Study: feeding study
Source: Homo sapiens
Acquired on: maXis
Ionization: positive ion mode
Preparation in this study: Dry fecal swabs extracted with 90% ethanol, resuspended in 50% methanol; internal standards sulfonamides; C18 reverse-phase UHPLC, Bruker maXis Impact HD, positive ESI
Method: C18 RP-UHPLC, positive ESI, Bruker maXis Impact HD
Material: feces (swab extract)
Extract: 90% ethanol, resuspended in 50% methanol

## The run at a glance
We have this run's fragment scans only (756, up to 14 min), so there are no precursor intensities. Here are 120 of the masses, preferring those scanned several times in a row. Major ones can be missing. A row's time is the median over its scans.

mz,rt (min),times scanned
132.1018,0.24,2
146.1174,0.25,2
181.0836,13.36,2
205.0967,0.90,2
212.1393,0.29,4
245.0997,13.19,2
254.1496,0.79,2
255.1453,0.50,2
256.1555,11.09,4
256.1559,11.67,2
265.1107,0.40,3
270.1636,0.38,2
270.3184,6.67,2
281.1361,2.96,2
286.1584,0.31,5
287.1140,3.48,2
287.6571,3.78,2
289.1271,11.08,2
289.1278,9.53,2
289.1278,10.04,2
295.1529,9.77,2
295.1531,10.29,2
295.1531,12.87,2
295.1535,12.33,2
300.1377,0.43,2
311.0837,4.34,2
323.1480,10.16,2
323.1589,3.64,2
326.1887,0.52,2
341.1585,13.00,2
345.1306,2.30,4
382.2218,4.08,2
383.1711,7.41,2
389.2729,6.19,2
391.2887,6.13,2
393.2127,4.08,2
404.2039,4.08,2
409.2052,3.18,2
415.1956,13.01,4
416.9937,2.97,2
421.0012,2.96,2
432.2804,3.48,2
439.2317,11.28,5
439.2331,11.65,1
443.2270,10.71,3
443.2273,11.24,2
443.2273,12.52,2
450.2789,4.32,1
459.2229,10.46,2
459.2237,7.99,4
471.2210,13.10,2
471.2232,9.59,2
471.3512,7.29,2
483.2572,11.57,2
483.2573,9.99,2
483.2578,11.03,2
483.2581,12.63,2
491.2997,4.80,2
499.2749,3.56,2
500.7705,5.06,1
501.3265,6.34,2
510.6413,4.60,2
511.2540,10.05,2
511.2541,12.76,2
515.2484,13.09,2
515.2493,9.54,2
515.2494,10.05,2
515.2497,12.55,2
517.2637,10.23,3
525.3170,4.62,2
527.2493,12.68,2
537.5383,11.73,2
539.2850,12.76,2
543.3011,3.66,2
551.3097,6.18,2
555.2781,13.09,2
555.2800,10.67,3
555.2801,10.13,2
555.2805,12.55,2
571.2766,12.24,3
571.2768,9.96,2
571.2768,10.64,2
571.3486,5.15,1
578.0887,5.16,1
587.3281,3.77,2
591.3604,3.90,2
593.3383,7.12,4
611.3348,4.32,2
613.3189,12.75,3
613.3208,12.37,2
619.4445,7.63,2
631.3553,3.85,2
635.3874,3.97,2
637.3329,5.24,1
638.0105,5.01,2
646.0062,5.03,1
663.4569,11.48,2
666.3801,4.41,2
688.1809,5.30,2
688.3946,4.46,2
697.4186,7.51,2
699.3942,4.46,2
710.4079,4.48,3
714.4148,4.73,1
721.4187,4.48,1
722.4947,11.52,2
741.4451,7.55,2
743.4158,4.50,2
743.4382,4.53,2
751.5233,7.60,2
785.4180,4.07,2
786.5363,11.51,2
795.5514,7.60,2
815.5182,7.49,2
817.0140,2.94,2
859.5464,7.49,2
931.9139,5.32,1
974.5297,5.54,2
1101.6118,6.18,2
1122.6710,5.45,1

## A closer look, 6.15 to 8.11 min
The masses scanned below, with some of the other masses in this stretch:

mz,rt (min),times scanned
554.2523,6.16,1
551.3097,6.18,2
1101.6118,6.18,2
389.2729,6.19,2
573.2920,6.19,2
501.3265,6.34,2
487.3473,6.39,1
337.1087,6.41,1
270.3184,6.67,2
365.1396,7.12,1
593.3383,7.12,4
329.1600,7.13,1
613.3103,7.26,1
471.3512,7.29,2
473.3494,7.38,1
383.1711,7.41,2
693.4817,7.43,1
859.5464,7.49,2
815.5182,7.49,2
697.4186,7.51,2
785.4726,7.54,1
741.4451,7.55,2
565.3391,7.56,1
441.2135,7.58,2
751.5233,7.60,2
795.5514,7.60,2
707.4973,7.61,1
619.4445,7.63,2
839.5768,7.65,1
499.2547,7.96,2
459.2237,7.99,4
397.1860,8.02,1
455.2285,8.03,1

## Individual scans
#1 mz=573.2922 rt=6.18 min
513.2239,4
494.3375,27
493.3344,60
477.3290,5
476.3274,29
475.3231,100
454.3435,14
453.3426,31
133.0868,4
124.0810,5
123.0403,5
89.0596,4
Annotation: Best ion formula, uncertain: C30H46NaO7S+. This scan alone may not settle the call. Some main peaks are unassigned, so the spectrum may be mixed.

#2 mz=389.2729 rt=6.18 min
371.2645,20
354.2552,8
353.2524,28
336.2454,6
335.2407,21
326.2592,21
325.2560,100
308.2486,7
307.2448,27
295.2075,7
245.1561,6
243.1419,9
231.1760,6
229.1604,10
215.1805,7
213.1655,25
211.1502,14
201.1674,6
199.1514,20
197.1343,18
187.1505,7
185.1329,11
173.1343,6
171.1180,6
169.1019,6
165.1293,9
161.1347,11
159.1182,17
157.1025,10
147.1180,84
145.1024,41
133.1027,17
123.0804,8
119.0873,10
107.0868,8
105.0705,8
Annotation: [M+H]+ of C24H36O4; best candidate, uncertain: 3,12-Diketocholanic acid, CC(CCC(=O)O)C1CCC2C3CCC4CC(=O)CCC4(C)C3CC(=O)C12C. (p = 0.69).
Assigned peaks:
325.2560 C23H33O+ (loss of CH2O2 + H2O)
307.2448 C23H31+
295.2075 C21H27O+
245.1561 C16H21O2+ (loss of C8H16O2)
231.1760 C16H23O+ (loss of C8H14O3)
229.1604 C16H21O+ (loss of C8H16O3)
215.1805 C16H23+ (loss of C8H14O4)
213.1655 C16H21+ (loss of C8H16O4)
211.1502 C16H19+ (loss of C8H18O4)
197.1343 C15H17+ (loss of C9H20O4)
185.1329 C14H17+
171.1180 C13H15+
169.1019 C13H13+
159.1182 C12H15+
157.1025 C12H13+
147.1180 C11H15+
145.1024 C11H13+
123.0804 C8H11O+
107.0868 C8H11+
105.0705 C8H9+
Candidates for C24H36O4 [M+H]+, with the chance of each:
3,12-Diketocholanic acid, CC(CCC(=O)O)C1CCC2C3CCC4CC(=O)CCC4(C)C3CC(=O)C12C (0.69)
7,12-Dioxo-5beta-cholan-24-oic acid, CC(CCC(=O)O)C1CCC2C3C(=O)CC4CCCCC4(C)C3CC(=O)C12C (0.03)
other (0.28)

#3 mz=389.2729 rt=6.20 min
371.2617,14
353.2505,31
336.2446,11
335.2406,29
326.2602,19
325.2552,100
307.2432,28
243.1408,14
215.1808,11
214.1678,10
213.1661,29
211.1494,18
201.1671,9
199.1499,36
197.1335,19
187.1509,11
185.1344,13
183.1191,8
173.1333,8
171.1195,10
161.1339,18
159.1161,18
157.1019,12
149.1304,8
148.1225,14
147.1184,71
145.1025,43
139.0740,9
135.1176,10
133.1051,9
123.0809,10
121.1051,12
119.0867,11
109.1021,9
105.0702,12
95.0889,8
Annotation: [M+H]+ of C24H36O4; best candidate, uncertain: 3,12-Diketocholanic acid, CC(CCC(=O)O)C1CCC2C3CCC4CC(=O)CCC4(C)C3CC(=O)C12C. (p = 0.67).
Assigned peaks:
371.2617 C24H35O3+ (loss of H2O)
353.2505 C24H33O2+ (loss of 2 H2O)
325.2552 C23H33O+ (loss of CH2O2 + H2O)
307.2432 C23H31+
215.1808 C16H23+ (loss of C8H14O4)
211.1494 C16H19+ (loss of C8H18O4)
199.1499 C15H19+ (loss of C9H18O4)
197.1335 C15H17+ (loss of C9H20O4)
185.1344 C14H17+
173.1333 C13H17+
161.1339 C12H17+
159.1161 C12H15+
157.1019 C12H13+
147.1184 C11H15+
145.1025 C11H13+
139.0740 C8H11O2+
135.1176 C10H15+
123.0809 C8H11O+
119.0867 C9H11+
109.1021 C8H13+
105.0702 C8H9+
Candidates for C24H36O4 [M+H]+, with the chance of each:
3,12-Diketocholanic acid, CC(CCC(=O)O)C1CCC2C3CCC4CC(=O)CCC4(C)C3CC(=O)C12C (0.67)
7,12-Dioxo-5beta-cholan-24-oic acid, CC(CCC(=O)O)C1CCC2C3C(=O)CC4CCCCC4(C)C3CC(=O)C12C (0.03)
other (0.30)

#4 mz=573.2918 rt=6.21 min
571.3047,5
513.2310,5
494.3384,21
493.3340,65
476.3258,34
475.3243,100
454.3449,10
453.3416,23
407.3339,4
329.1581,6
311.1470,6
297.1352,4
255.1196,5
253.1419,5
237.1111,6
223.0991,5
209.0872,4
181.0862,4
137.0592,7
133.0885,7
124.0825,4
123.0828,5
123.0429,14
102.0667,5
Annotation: Best ion formula, uncertain: C30H46NaO7S+. This scan alone may not settle the call. Some main peaks are unassigned, so the spectrum may be mixed.

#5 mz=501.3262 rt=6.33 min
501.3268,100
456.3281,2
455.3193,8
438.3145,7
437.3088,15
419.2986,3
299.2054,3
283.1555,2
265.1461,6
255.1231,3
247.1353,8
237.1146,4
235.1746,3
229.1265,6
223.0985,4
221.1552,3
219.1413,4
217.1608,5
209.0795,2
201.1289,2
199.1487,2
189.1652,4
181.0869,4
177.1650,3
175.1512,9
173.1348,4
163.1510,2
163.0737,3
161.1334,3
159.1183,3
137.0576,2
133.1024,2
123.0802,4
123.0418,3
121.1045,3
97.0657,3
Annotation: Precursor loses CH2O2 to 455.3193, CH2O2 + H2O to 437.3088. Ranked ion formulas (unconfirmed): C27H49O6S+ 0.22.

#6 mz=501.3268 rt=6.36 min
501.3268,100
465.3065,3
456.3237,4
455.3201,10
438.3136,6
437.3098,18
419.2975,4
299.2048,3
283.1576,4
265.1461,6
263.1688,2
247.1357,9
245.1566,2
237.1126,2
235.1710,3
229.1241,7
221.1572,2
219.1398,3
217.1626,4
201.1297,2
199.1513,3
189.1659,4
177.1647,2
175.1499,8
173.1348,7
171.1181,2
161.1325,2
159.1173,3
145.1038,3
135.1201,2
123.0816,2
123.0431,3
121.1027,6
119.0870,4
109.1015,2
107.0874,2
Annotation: Best ion formula, uncertain: C30H45O6+. This scan alone may not settle the call.

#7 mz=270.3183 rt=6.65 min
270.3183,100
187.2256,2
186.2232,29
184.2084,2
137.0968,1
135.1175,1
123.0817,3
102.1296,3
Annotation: Composition C18H40N+; not identified further. This scan alone may not settle the call. (p = 0.94).
Assigned peaks:
270.3183 precursor
186.2232 C12H28N+ (loss of C6H12)

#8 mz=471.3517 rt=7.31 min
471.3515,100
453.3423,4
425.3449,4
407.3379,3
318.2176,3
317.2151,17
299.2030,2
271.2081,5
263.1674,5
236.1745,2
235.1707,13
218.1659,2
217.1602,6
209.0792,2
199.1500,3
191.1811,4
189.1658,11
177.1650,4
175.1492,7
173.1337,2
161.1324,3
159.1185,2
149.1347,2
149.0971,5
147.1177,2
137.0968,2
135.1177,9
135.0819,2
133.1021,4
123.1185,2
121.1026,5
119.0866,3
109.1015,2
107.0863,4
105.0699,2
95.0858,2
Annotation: Composition C30H47O4+; not identified further. This scan alone may not settle the call. (p = 0.95).
Assigned peaks:
471.3515 precursor
425.3449 C29H45O2+ (loss of CH2O2)
299.2030 C20H27O2+ (loss of C10H20O2)
271.2081 C19H27O+
235.1707 C15H23O2+
217.1602 C15H21O+
209.0792 C11H13O4+
199.1500 C15H19+
191.1811 C14H23+
177.1650 C13H21+
175.1492 C13H19+
173.1337 C13H17+
161.1324 C12H17+
159.1185 C12H15+
149.0971 C10H13O+
147.1177 C11H15+
137.0968 C9H13O+
135.1177 C10H15+
135.0819 C9H11O+
123.1185 C9H15+
121.1026 C9H13+
119.0866 C9H11+
109.1015 C8H13+
107.0863 C8H11+
105.0699 C8H9+
95.0858 C7H11+

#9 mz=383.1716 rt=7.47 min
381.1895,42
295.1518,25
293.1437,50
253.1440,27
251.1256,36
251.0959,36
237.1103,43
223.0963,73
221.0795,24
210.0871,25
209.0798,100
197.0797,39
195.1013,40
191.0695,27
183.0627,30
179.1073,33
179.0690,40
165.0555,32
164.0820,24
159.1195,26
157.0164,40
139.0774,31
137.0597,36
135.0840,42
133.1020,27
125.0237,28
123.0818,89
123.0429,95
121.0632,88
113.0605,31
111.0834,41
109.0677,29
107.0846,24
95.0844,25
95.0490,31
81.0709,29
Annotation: Best ion formula, uncertain: C19H27O8+. This scan alone may not settle the call. (p = 0.75).
Assigned peaks:
295.1518 C16H23O5+ (loss of C3H4O3)
253.1440 C14H21O4+ (loss of C5H6O4)
251.1256 C14H19O4+ (loss of C5H8O4)
237.1103 C13H17O4+ (loss of C6H10O4)
223.0963 C12H15O4+ (loss of C7H12O4)
221.0795 C12H13O4+ (loss of C7H14O4)
209.0798 C11H13O4+ (loss of C8H14O4)
197.0797 C10H13O4+ (loss of C9H14O4)
195.1013 C11H15O3+ (loss of C8H12O5)
191.0695 C11H11O3+ (loss of C8H16O5)
179.1073 C11H15O2+
179.0690 C10H11O3+
165.0555 C9H9O3+
137.0597 C8H9O2+
125.0237 C6H5O3+
123.0818 C8H11O+
123.0429 C7H7O2+
121.0632 C8H9O+
113.0605 C6H9O2+
107.0846 C8H11+
95.0844 C7H11+
95.0490 C6H7O+
81.0709 C6H9+

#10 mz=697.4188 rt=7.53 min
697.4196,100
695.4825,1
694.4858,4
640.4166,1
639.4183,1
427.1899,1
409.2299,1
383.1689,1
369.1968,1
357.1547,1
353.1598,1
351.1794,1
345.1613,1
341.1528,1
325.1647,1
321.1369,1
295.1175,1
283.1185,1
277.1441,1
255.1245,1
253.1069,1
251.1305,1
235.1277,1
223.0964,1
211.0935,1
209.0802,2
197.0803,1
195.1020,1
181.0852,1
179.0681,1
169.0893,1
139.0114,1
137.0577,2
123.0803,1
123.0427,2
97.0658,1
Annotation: Ion C35H62NaO12+, likely [M+Na]+ of C35H62O12; structure open. Another ion of the same compound would help confirm this. (p = 0.74).
Assigned peaks:
697.4196 precursor
427.1899 C19H32NaO9+
283.1185 C14H19O6+
277.1441 C16H21O4+
255.1245 C13H19O5+
211.0935 C9H16NaO4+
195.1020 C11H15O3+
179.0681 C8H12NaO3+
137.0577 C6H10NaO2+
123.0803 C8H11O+
97.0658 C6H9O+

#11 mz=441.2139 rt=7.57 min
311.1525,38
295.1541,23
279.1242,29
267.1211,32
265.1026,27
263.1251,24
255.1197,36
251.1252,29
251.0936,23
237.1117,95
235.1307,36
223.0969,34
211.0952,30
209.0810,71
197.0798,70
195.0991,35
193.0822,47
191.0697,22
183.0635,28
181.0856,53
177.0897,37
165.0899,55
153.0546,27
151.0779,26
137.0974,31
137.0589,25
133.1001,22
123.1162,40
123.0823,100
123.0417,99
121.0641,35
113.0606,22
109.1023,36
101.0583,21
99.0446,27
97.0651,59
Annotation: Precursor loses C6H10O4 to 295.1541. Small ions: 137.0974 C9H13O+, 109.1023 C8H13+.

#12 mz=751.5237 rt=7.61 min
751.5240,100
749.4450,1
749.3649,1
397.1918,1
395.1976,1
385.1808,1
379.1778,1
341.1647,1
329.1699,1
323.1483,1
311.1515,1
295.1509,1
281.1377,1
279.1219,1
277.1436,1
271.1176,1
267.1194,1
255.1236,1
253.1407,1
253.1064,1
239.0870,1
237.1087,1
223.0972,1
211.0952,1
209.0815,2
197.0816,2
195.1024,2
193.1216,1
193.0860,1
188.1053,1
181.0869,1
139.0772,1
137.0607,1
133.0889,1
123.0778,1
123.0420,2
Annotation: Best ion formula, uncertain: C37H76NaO13+. Another ion of the same compound would help confirm this. (p = 0.51).
Assigned peaks:
751.5240 precursor
311.1515 C16H23O6+
255.1236 C13H19O5+
223.0972 C12H15O4+
209.0815 C11H13O4+
197.0816 C10H13O4+
195.1024 C11H15O3+
193.0860 C11H13O3+
181.0869 C10H13O3+
137.0607 C8H9O2+
123.0778 C6H12NaO+

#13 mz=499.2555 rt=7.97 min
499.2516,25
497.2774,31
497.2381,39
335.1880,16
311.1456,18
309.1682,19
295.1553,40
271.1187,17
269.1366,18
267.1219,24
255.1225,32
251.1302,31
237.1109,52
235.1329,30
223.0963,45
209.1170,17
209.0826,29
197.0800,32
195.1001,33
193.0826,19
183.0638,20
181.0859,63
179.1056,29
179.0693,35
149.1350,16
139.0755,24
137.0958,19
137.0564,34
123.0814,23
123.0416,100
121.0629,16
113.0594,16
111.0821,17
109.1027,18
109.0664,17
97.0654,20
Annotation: Small ions: 111.0821 C7H11O+, 109.1027 C8H13+, 109.0664 C7H9O+.

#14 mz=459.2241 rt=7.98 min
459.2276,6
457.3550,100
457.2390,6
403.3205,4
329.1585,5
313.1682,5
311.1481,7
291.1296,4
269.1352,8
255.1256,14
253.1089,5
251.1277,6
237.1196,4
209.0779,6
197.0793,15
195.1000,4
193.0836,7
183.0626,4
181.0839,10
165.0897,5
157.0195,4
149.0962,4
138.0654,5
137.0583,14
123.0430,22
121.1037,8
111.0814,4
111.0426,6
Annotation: Reads as magnesium adduct ion (MgC16H38N3O8Cl+). (p = 0.85)

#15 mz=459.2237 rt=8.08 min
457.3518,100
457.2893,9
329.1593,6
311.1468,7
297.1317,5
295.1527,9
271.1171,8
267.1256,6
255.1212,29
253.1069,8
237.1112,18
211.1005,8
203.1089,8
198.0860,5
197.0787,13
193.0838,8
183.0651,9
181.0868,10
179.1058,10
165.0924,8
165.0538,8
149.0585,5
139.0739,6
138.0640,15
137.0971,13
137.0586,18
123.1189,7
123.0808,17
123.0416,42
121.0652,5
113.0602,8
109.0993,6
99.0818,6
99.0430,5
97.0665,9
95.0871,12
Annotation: Small ions: 99.0818 C6H11O+, 97.0665 C6H9O+, 95.0871 C7H11+.

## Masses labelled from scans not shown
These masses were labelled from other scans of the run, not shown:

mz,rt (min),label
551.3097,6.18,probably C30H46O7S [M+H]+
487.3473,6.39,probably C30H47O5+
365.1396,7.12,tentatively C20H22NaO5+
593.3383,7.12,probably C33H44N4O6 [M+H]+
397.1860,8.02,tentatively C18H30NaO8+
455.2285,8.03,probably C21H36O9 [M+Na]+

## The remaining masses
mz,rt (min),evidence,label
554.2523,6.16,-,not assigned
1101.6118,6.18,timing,probably [2M+H]+ of the molecule that gives 551.3097 (C30H46O7S)
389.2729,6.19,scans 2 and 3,"tentatively 3,12-Diketocholanic acid, C24H36O4 [M+H]+"
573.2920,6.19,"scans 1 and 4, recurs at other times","tentatively C30H46NaO7S+ (the spectrum may be mixed) (perhaps background, or a peak's tail)"
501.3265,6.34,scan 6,tentatively C30H45O6+
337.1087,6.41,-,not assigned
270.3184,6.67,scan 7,probably C18H40N+
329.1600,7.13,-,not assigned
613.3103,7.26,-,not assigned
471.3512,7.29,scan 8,probably C30H47O4+
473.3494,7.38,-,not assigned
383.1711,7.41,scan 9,tentatively C19H27O8+
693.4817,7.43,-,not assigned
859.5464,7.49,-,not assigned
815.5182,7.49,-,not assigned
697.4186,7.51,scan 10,probably C35H62O12 [M+Na]+
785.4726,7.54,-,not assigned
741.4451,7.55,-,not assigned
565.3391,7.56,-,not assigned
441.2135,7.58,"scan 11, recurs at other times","not assigned (perhaps background, or a peak's tail)"
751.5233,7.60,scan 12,tentatively C37H76NaO13+
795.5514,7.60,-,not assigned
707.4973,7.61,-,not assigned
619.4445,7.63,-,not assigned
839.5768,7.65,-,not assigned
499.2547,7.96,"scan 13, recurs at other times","not assigned (perhaps background, or a peak's tail)"
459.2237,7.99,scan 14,probably a magnesium adduct ion

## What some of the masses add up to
- At 6.18 min, 2 masses probably come from one molecule, C30H46O7S: 551.3097 [M+H]+ and 1101.6118 [2M+H]+.